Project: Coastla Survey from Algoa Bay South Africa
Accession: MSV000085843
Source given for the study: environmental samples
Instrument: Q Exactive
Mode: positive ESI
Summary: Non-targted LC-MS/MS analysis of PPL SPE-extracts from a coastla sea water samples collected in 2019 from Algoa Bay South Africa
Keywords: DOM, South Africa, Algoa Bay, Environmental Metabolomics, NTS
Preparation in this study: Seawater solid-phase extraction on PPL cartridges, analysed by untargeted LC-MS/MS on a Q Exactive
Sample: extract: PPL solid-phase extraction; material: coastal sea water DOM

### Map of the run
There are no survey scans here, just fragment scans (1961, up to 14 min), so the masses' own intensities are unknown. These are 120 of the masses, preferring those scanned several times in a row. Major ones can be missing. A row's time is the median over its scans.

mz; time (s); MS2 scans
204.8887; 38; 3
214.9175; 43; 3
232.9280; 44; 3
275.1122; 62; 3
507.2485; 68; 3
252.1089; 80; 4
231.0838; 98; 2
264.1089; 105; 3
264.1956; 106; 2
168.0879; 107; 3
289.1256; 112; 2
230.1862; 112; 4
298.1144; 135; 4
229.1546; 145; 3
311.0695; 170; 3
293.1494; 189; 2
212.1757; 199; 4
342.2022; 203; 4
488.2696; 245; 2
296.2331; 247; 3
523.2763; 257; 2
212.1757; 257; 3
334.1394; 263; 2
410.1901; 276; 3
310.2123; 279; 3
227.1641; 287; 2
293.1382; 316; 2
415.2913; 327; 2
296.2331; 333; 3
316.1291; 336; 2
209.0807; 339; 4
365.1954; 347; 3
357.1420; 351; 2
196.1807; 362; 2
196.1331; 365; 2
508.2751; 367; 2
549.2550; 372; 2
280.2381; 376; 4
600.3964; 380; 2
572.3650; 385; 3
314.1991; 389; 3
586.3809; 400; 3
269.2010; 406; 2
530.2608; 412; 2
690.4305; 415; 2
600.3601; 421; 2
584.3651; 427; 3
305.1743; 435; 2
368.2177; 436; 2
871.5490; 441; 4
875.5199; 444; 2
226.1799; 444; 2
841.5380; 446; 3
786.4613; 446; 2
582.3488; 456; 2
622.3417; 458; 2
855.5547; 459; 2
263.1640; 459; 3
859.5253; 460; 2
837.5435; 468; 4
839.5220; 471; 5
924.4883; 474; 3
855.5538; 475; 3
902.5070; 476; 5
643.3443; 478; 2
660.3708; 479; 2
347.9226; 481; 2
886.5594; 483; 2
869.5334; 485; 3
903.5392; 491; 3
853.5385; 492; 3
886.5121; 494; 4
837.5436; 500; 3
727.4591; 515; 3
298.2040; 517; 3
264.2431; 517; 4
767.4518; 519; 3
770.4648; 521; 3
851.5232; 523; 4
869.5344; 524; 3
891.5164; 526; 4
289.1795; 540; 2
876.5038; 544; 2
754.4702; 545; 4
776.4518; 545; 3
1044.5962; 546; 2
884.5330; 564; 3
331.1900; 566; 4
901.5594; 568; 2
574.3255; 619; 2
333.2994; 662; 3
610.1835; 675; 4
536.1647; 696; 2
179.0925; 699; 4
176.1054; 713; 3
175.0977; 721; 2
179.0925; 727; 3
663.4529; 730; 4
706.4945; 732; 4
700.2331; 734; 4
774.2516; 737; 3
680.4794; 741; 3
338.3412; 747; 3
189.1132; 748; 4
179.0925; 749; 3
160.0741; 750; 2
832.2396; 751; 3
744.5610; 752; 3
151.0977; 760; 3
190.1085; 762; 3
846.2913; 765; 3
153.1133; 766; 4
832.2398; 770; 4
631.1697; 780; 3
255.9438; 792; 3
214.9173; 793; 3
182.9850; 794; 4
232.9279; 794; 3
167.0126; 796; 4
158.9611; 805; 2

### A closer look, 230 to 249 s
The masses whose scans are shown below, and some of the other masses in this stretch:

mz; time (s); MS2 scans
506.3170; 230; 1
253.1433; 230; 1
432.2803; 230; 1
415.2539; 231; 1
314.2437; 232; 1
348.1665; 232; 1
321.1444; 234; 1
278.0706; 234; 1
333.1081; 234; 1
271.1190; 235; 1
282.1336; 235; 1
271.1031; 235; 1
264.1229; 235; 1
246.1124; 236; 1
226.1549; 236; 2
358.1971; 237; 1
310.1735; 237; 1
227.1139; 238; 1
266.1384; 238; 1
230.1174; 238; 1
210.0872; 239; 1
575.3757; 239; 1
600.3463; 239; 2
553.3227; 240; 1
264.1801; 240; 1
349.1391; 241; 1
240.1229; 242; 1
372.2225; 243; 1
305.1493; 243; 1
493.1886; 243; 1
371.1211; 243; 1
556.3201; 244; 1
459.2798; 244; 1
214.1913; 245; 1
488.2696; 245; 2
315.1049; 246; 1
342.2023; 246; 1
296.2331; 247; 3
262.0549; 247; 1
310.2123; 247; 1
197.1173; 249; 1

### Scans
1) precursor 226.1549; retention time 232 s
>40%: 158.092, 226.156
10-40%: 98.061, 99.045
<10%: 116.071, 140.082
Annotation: Ion C11H20N3O2+, likely [M+H]+ of C11H19N3O2; structure open.
Structure candidates for C11H19N3O2 [M+H]+, most likely first:
CC(C)=CCNC(=N)NCC=C(C)C(=O)O (in silico) 0.11
CC(C)=CCN(CC=C(C)C(=O)O)C(=N)N (in silico) 0.03
none of these 0.86
Assigned peaks:
98.061 = C5H8NO+
99.045 = C5H7O2+
116.071 = C5H10NO2+
140.082 = C6H10N3O+ (C5H10O lost)
158.092 = C6H12N3O2+ (C5H8 lost)
226.156 = C11H20N3O2+ precursor

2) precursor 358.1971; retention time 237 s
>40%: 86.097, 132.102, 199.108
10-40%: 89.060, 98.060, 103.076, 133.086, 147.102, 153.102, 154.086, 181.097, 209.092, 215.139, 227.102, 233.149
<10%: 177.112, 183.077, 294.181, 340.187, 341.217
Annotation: Ion formula C16H28N3O6+; adduct and structure open.
Assigned peaks:
86.097 = C5H12N+
89.060 = C4H9O2+
98.060 = C5H8NO+
103.076 = C5H11O2+
132.102 = C6H14NO2+
133.086 = C6H13O3+
147.102 = C7H15O3+
153.102 = C8H13N2O+
154.086 = C8H12NO2+
177.112 = C8H17O4+
181.097 = C9H13N2O2+
183.077 = C8H11N2O3+
199.108 = C9H15N2O3+
209.092 = C10H13N2O3+
215.139 = C10H19N2O3+
227.102 = C10H15N2O4+
233.149 = C10H21N2O4+
294.181 = C15H24N3O3+ (CH2O2 + H2O lost)
340.187 = C16H26N3O5+ (H2O lost)

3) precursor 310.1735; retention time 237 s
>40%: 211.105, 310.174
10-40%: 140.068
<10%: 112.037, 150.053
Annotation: [M+Na]+ of C13H25N3O4; a weak lead is Ala-Val-Val, CC(N)C(=O)NC(C(=O)NC(C(=O)O)C(C)C)C(C)C or something close to it. Likely class: Polypeptides.
Assigned peaks:
112.037 = C3H7NNaO2+
140.068 = C5H11NNaO2+
150.053 = C6H9NNaO2+
211.105 = C8H16N2NaO3+ (C5H9NO lost)
310.174 = C13H25N3NaO4+ precursor

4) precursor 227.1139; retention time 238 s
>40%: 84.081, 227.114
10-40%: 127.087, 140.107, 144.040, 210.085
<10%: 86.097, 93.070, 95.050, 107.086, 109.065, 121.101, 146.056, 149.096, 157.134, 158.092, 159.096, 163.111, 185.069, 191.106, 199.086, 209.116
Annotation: Best ion formula, uncertain: C9H15N4O3+.
Assigned peaks:
84.081 = C5H10N+
86.097 = C5H12N+
93.070 = C7H9+
95.050 = C6H7O+
109.065 = C7H9O+
127.087 = C6H11N2O+
140.107 = C8H14NO+ (CHN3O2 lost)
144.040 = C4H6N3O3+ (C5H9N lost)
146.056 = C4H8N3O3+ (C5H7N lost)
158.092 = C6H12N3O2+ (C3H3NO lost)
227.114 = C9H15N4O3+ precursor

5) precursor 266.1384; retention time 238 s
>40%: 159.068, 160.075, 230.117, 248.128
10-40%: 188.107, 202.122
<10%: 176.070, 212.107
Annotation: Ion formula C14H20NO4+; adduct and structure open.
Assigned peaks:
159.068 = C10H9NO+•
160.075 = C10H10NO+
176.070 = C10H10NO2+ (C4H10O2 lost)
188.107 = C12H14NO+ (C2H6O3 lost)
202.122 = C13H16NO+ (CH2O2 + H2O lost)
212.107 = C14H14NO+ (3 H2O lost)
230.117 = C14H16NO2+ (2 H2O lost)
248.128 = C14H18NO3+ (H2O lost)

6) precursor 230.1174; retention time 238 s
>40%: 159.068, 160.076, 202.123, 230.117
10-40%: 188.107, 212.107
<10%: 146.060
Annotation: Ion formula C14H16NO2+; adduct and structure open.
Assigned peaks:
146.060 = C9H8NO+ (C5H8O lost)
159.068 = C10H9NO+•
160.076 = C10H10NO+ (C4H6O lost)
188.107 = C12H14NO+ (C2H2O lost)
202.123 = C13H16NO+ (CO lost)
212.107 = C14H14NO+ (H2O lost)
230.117 = C14H16NO2+ precursor

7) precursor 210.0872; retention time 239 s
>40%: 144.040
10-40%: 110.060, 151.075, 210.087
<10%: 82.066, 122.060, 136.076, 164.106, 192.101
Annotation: Ion C9H12N3O3+, likely [M+H]+ of C9H11N3O3; structure open.
Assigned peaks:
82.066 = C5H8N+
110.060 = C6H8NO+
122.060 = C7H8NO+ (C2H4N2O2 lost)
136.076 = C8H10NO+ (CH2N2O2 lost)
144.040 = C4H6N3O3+ (C5H6 lost)
210.087 = C9H12N3O3+ precursor

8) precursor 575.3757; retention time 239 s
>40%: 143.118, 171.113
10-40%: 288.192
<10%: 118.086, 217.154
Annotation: Elutes with scan 3, and the two masses fit one molecule, C13H25N3O4, as [M+Na]+ there and [2M+H]+ here. So this ion is probably C26H51N6O8+.
Assigned peaks:
118.086 = C5H12NO2+
143.118 = C7H15N2O+
171.113 = C8H15N2O2+
217.154 = C10H21N2O3+

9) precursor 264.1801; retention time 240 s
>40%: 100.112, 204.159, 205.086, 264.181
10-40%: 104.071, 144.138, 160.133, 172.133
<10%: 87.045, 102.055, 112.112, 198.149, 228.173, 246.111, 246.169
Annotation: Ion C12H26NO5+, likely [M+H]+ of C12H25NO5; structure open. Likely class: Carboxylic acids and derivatives.
Structure candidates for C12H25NO5 [M+H]+, most likely first:
CCCCCC(NCC(O)C(O)CO)C(=O)OC (in silico) 0.16
none of these 0.84
Assigned peaks:
87.045 = C4H7O2+
100.112 = C6H14N+
102.055 = C4H8NO2+
104.071 = C4H10NO2+
112.112 = C7H14N+
144.138 = C8H18NO+
160.133 = C8H18NO2+
172.133 = C9H18NO2+ (C3H8O3 lost)
198.149 = C11H20NO2+
204.159 = C10H22NO3+ (C2H4O2 lost)
264.181 = C12H26NO5+ precursor

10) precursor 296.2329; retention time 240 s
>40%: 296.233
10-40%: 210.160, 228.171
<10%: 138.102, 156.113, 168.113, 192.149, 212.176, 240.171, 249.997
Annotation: Ion C16H30N3O2+, likely [M+H]+ of C16H29N3O2; structure open. This scan alone may not settle the call.
Assigned peaks:
138.102 = C7H12N3+
156.113 = C7H14N3O+
168.113 = C8H14N3O+
192.149 = C11H18N3+
210.160 = C11H20N3O+ (C5H10O lost)
212.176 = C11H22N3O+ (C5H8O lost)
228.171 = C11H22N3O2+ (C5H8 lost)
240.171 = C12H22N3O2+ (C4H8 lost)
296.233 = C16H30N3O2+ precursor

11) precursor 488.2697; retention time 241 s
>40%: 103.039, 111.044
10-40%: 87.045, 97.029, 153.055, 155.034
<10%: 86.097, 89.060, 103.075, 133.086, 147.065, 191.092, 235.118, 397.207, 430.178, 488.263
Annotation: Best ion formula, uncertain: C20H42NO12+.
Assigned peaks:
86.097 = C5H12N+
87.045 = C4H7O2+
89.060 = C4H9O2+
97.029 = C5H5O2+
103.039 = C4H7O3+
103.075 = C5H11O2+
111.044 = C6H7O2+
133.086 = C6H13O3+
147.065 = C6H11O4+
153.055 = C8H9O3+
155.034 = C7H7O4+
191.092 = C8H15O5+
235.118 = C10H19O6+
397.207 = C17H33O10+ (C3H9NO2 lost)

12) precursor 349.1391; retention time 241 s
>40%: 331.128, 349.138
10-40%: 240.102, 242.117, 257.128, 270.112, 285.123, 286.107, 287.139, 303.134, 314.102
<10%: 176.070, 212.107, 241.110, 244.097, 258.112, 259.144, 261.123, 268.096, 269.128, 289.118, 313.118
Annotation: Ion formula C17H21N2O6+; adduct and structure open.
Assigned peaks:
176.070 = C10H10NO2+
212.107 = C14H14NO+
240.102 = C15H14NO2+
242.117 = C15H16NO2+
244.097 = C14H14NO3+
257.128 = C15H17N2O2+ (C2H4O4 lost)
258.112 = C15H16NO3+ (C2H5NO3 lost)
259.144 = C15H19N2O2+ (C2H2O4 lost)
268.096 = C16H14NO3+
269.128 = C16H17N2O2+ (CH4O4 lost)
270.112 = C16H16NO3+ (CH5NO3 lost)
285.123 = C16H17N2O3+ (CH2O2 + H2O lost)
287.139 = C16H19N2O3+ (CH2O3 lost)
289.118 = C15H17N2O4+ (C2H4O2 lost)
314.102 = C17H16NO5+ (H2O + NH3 lost)
331.128 = C17H19N2O5+ (H2O lost)
349.138 = C17H21N2O6+ precursor

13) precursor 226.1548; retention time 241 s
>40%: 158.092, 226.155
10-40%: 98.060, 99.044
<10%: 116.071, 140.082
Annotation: Ion formula C11H20N3O2+; adduct and structure open.
Assigned peaks:
98.060 = C5H8NO+
99.044 = C5H7O2+
116.071 = C5H10NO2+
140.082 = C6H10N3O+ (C5H10O lost)
158.092 = C6H12N3O2+ (C5H8 lost)
226.155 = C11H20N3O2+ precursor

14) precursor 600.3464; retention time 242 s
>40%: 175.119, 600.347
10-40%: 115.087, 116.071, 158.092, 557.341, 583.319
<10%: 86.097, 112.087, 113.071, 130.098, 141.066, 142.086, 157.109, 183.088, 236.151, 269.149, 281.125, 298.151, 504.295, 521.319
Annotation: Precursor loses HNCO to 557.341. By mass alone: 158.092 C6H12N3O2+, 142.086 C7H12NO2+, 130.098 C5H12N3O+, 116.071 C5H10NO2+, 115.087 C5H11N2O+, 113.071 C5H9N2O+, 112.087 C5H10N3+, 86.097 C5H12N+. Formula candidates: C25H46N9O8+ 0.35. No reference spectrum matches.

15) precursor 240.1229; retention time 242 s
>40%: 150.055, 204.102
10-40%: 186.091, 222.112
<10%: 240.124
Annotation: Ion C12H18NO4+, likely [M+H]+ of C12H17NO4; structure open.
Assigned peaks:
150.055 = C8H8NO2+ (C4H10O2 lost)
186.091 = C12H12NO+ (3 H2O lost)
204.102 = C12H14NO2+ (2 H2O lost)
222.112 = C12H16NO3+ (H2O lost)
240.124 = C12H18NO4+ precursor

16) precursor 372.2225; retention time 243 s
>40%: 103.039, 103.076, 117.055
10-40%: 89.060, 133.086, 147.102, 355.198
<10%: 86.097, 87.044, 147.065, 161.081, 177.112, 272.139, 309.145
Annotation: Ion formula C15H34NO9+; adduct and structure open. Likely class: Carboxylic acids and derivatives.
Assigned peaks:
87.044 = C4H7O2+
89.060 = C4H9O2+
103.039 = C4H7O3+
103.076 = C5H11O2+
117.055 = C5H9O3+
133.086 = C6H13O3+
147.065 = C6H11O4+
147.102 = C7H15O3+
161.081 = C7H13O4+
177.112 = C8H17O4+
355.198 = C15H31O9+ (NH3 lost)

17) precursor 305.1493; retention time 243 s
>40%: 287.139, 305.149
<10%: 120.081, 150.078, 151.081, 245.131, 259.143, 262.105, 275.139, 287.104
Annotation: Ion C16H21N2O4+, likely [M+H]+ of C16H20N2O4; structure open.

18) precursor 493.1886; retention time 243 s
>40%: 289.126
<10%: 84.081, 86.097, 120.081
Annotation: By mass alone: 120.081 C8H10N+, 86.097 C5H12N+. No formula scored well. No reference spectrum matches.

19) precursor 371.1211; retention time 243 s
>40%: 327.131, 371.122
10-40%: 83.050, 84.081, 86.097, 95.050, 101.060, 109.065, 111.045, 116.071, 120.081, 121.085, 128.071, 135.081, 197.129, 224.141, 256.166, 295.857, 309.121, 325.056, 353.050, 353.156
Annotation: Ion formula C17H20N2NaO6+; adduct and structure open. This ion alone may not settle the call.
Assigned peaks:
83.050 = C5H7O+
84.081 = C5H10N+
86.097 = C5H12N+
95.050 = C6H7O+
101.060 = C5H9O2+
109.065 = C7H9O+
111.045 = C6H7O2+
116.071 = C5H10NO2+
120.081 = C8H10N+
128.071 = C6H10NO2+
135.081 = C9H11O+
197.129 = C10H17N2O2+
309.121 = C16H18N2NaO3+ (CH2O3 lost)
327.131 = C16H20N2NaO4+ (CO2 lost)
371.122 = C17H20N2NaO6+ precursor

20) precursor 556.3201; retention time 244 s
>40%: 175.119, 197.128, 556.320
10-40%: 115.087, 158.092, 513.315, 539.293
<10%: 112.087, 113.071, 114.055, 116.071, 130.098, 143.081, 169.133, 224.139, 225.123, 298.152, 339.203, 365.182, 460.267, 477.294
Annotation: Best ion formula, uncertain: C23H42N9O7+.
Assigned peaks:
112.087 = C5H10N3+
113.071 = C5H9N2O+
114.055 = C5H8NO2+
115.087 = C5H11N2O+
116.071 = C5H10NO2+
130.098 = C5H12N3O+
143.081 = C6H11N2O2+
158.092 = C6H12N3O2+
169.133 = C9H17N2O+
175.119 = C6H15N4O2+
197.128 = C10H17N2O2+
224.139 = C11H18N3O2+
225.123 = C11H17N2O3+
298.152 = C12H20N5O4+
339.203 = C16H27N4O4+
460.267 = C22H34N7O4+
477.294 = C22H37N8O4+ (CH5NO3 lost)
513.315 = C22H41N8O6+ (HNCO lost)
539.293 = C23H39N8O7+ (NH3 lost)
556.320 = C23H42N9O7+ precursor

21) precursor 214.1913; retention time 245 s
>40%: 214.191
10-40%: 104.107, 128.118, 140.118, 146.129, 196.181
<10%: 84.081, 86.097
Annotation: Ion C11H24N3O+, likely [M+H]+ of C11H23N3O; structure open.
Assigned peaks:
84.081 = C5H10N+
86.097 = C5H12N+
104.107 = C5H14NO+
128.118 = C6H14N3+ (C5H10O lost)
140.118 = C7H14N3+ (C4H10O lost)
146.129 = C6H16N3O+ (C5H8 lost)
196.181 = C11H22N3+ (H2O lost)
214.191 = C11H24N3O+ precursor

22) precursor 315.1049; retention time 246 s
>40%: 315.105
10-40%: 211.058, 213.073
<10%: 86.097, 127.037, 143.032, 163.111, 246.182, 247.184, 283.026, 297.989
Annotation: Ion formula C12H20NaO8+; adduct and structure open.
Assigned peaks:
127.037 = C4H8NaO3+
143.032 = C4H8NaO4+
163.111 = C11H15O+
211.058 = C8H12NaO5+
213.073 = C8H14NaO5+
315.105 = C12H20NaO8+ precursor

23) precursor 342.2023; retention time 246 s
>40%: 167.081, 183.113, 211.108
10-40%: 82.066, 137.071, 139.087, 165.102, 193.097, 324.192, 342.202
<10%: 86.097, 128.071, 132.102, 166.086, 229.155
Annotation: Ion formula C16H28N3O5+; adduct and structure open.
Assigned peaks:
82.066 = C5H8N+
86.097 = C5H12N+
128.071 = C6H10NO2+
132.102 = C6H14NO2+
137.071 = C7H9N2O+
139.087 = C7H11N2O+
165.102 = C9H13N2O+
166.086 = C9H12NO2+
167.081 = C8H11N2O2+
183.113 = C9H15N2O2+
193.097 = C10H13N2O2+
211.108 = C10H15N2O3+
229.155 = C11H21N2O3+
324.192 = C16H26N3O4+ (H2O lost)
342.202 = C16H28N3O5+ precursor

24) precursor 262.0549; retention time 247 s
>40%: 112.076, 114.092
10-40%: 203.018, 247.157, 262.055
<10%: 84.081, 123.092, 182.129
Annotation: Formula candidates: C9H12NO8+ 0.15. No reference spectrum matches.

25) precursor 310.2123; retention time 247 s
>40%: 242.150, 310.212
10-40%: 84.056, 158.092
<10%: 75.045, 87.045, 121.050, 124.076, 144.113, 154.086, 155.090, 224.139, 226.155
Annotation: Best ion formula, uncertain: C16H28N3O3+.
Assigned peaks:
75.045 = C3H7O2+
84.056 = C3H6N3+
87.045 = C4H7O2+
124.076 = C7H10NO+
144.113 = C6H14N3O+
154.086 = C8H12NO2+
158.092 = C6H12N3O2+
224.139 = C11H18N3O2+ (C5H10O lost)
226.155 = C11H20N3O2+ (C5H8O lost)
242.150 = C11H20N3O3+ (C5H8 lost)
310.212 = C16H28N3O3+ precursor

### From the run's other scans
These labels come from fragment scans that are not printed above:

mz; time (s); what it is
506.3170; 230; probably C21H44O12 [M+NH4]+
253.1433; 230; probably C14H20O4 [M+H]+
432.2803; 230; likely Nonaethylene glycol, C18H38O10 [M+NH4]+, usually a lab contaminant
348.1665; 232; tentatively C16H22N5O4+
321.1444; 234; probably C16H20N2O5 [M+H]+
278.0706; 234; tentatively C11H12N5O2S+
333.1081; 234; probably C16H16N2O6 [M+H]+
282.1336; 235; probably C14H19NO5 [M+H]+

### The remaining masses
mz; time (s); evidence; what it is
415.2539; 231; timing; probably [M+H]+ of the molecule that gives 432.2803 (likely Nonaethylene glycol), usually a lab contaminant
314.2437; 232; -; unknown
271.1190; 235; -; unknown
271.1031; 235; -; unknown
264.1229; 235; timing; probably [M+H-H2O]+ of the molecule that gives 282.1336 (C14H19NO5)
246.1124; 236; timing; probably [M+H-2H2O]+ of the molecule that gives 282.1336 (C14H19NO5)
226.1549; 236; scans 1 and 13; probably C11H19N3O2 [M+H]+
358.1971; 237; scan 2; C16H28N3O6+
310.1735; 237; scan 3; tentatively Ala-Val-Val or an isomer, C13H25N3O4 [M+Na]+
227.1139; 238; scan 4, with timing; probably [M+NH4]+ of the molecule that gives 210.0872 (C9H11N3O3)
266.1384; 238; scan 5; C14H20NO4+
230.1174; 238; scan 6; C14H16NO2+
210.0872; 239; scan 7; probably C9H11N3O3 [M+H]+
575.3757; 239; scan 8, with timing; probably [2M+H]+ of the molecule that gives 310.1735 (tentatively Ala-Val-Val or an isomer)
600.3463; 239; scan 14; unknown
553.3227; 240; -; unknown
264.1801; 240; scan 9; probably C12H25NO5 [M+H]+
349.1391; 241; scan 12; C17H21N2O6+
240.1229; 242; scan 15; probably C12H17NO4 [M+H]+
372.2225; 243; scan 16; C15H34NO9+
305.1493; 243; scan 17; probably C16H20N2O4 [M+H]+
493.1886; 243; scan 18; unknown
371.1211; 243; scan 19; probably C17H20N2NaO6+
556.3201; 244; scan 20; tentatively C23H42N9O7+
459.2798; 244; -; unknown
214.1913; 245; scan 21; probably C11H23N3O [M+H]+
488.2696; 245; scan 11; tentatively C20H42NO12+
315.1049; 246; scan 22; C12H20NaO8+
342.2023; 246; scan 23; C16H28N3O5+
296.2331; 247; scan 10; probably C16H29N3O2 [M+H]+
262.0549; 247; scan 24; unknown
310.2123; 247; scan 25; tentatively C16H28N3O3+
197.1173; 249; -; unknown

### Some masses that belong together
- At 230 s, 2 masses probably come from one molecule, likely Nonaethylene glycol (C18H38O10), usually a lab contaminant: 432.2803 [M+NH4]+ and 415.2539 [M+H]+.
- At 235 s, 3 masses probably come from one molecule, C14H19NO5: 282.1336 [M+H]+, 264.1229 [M+H-H2O]+ and 246.1124 [M+H-2H2O]+.
- At 237 s, 2 masses probably come from one molecule, tentatively Ala-Val-Val or an isomer (C13H25N3O4): 310.1735 [M+Na]+ and 575.3757 [2M+H]+.
- At 239 s, 2 masses probably come from one molecule, C9H11N3O3: 210.0872 [M+H]+ and 227.1139 [M+NH4]+.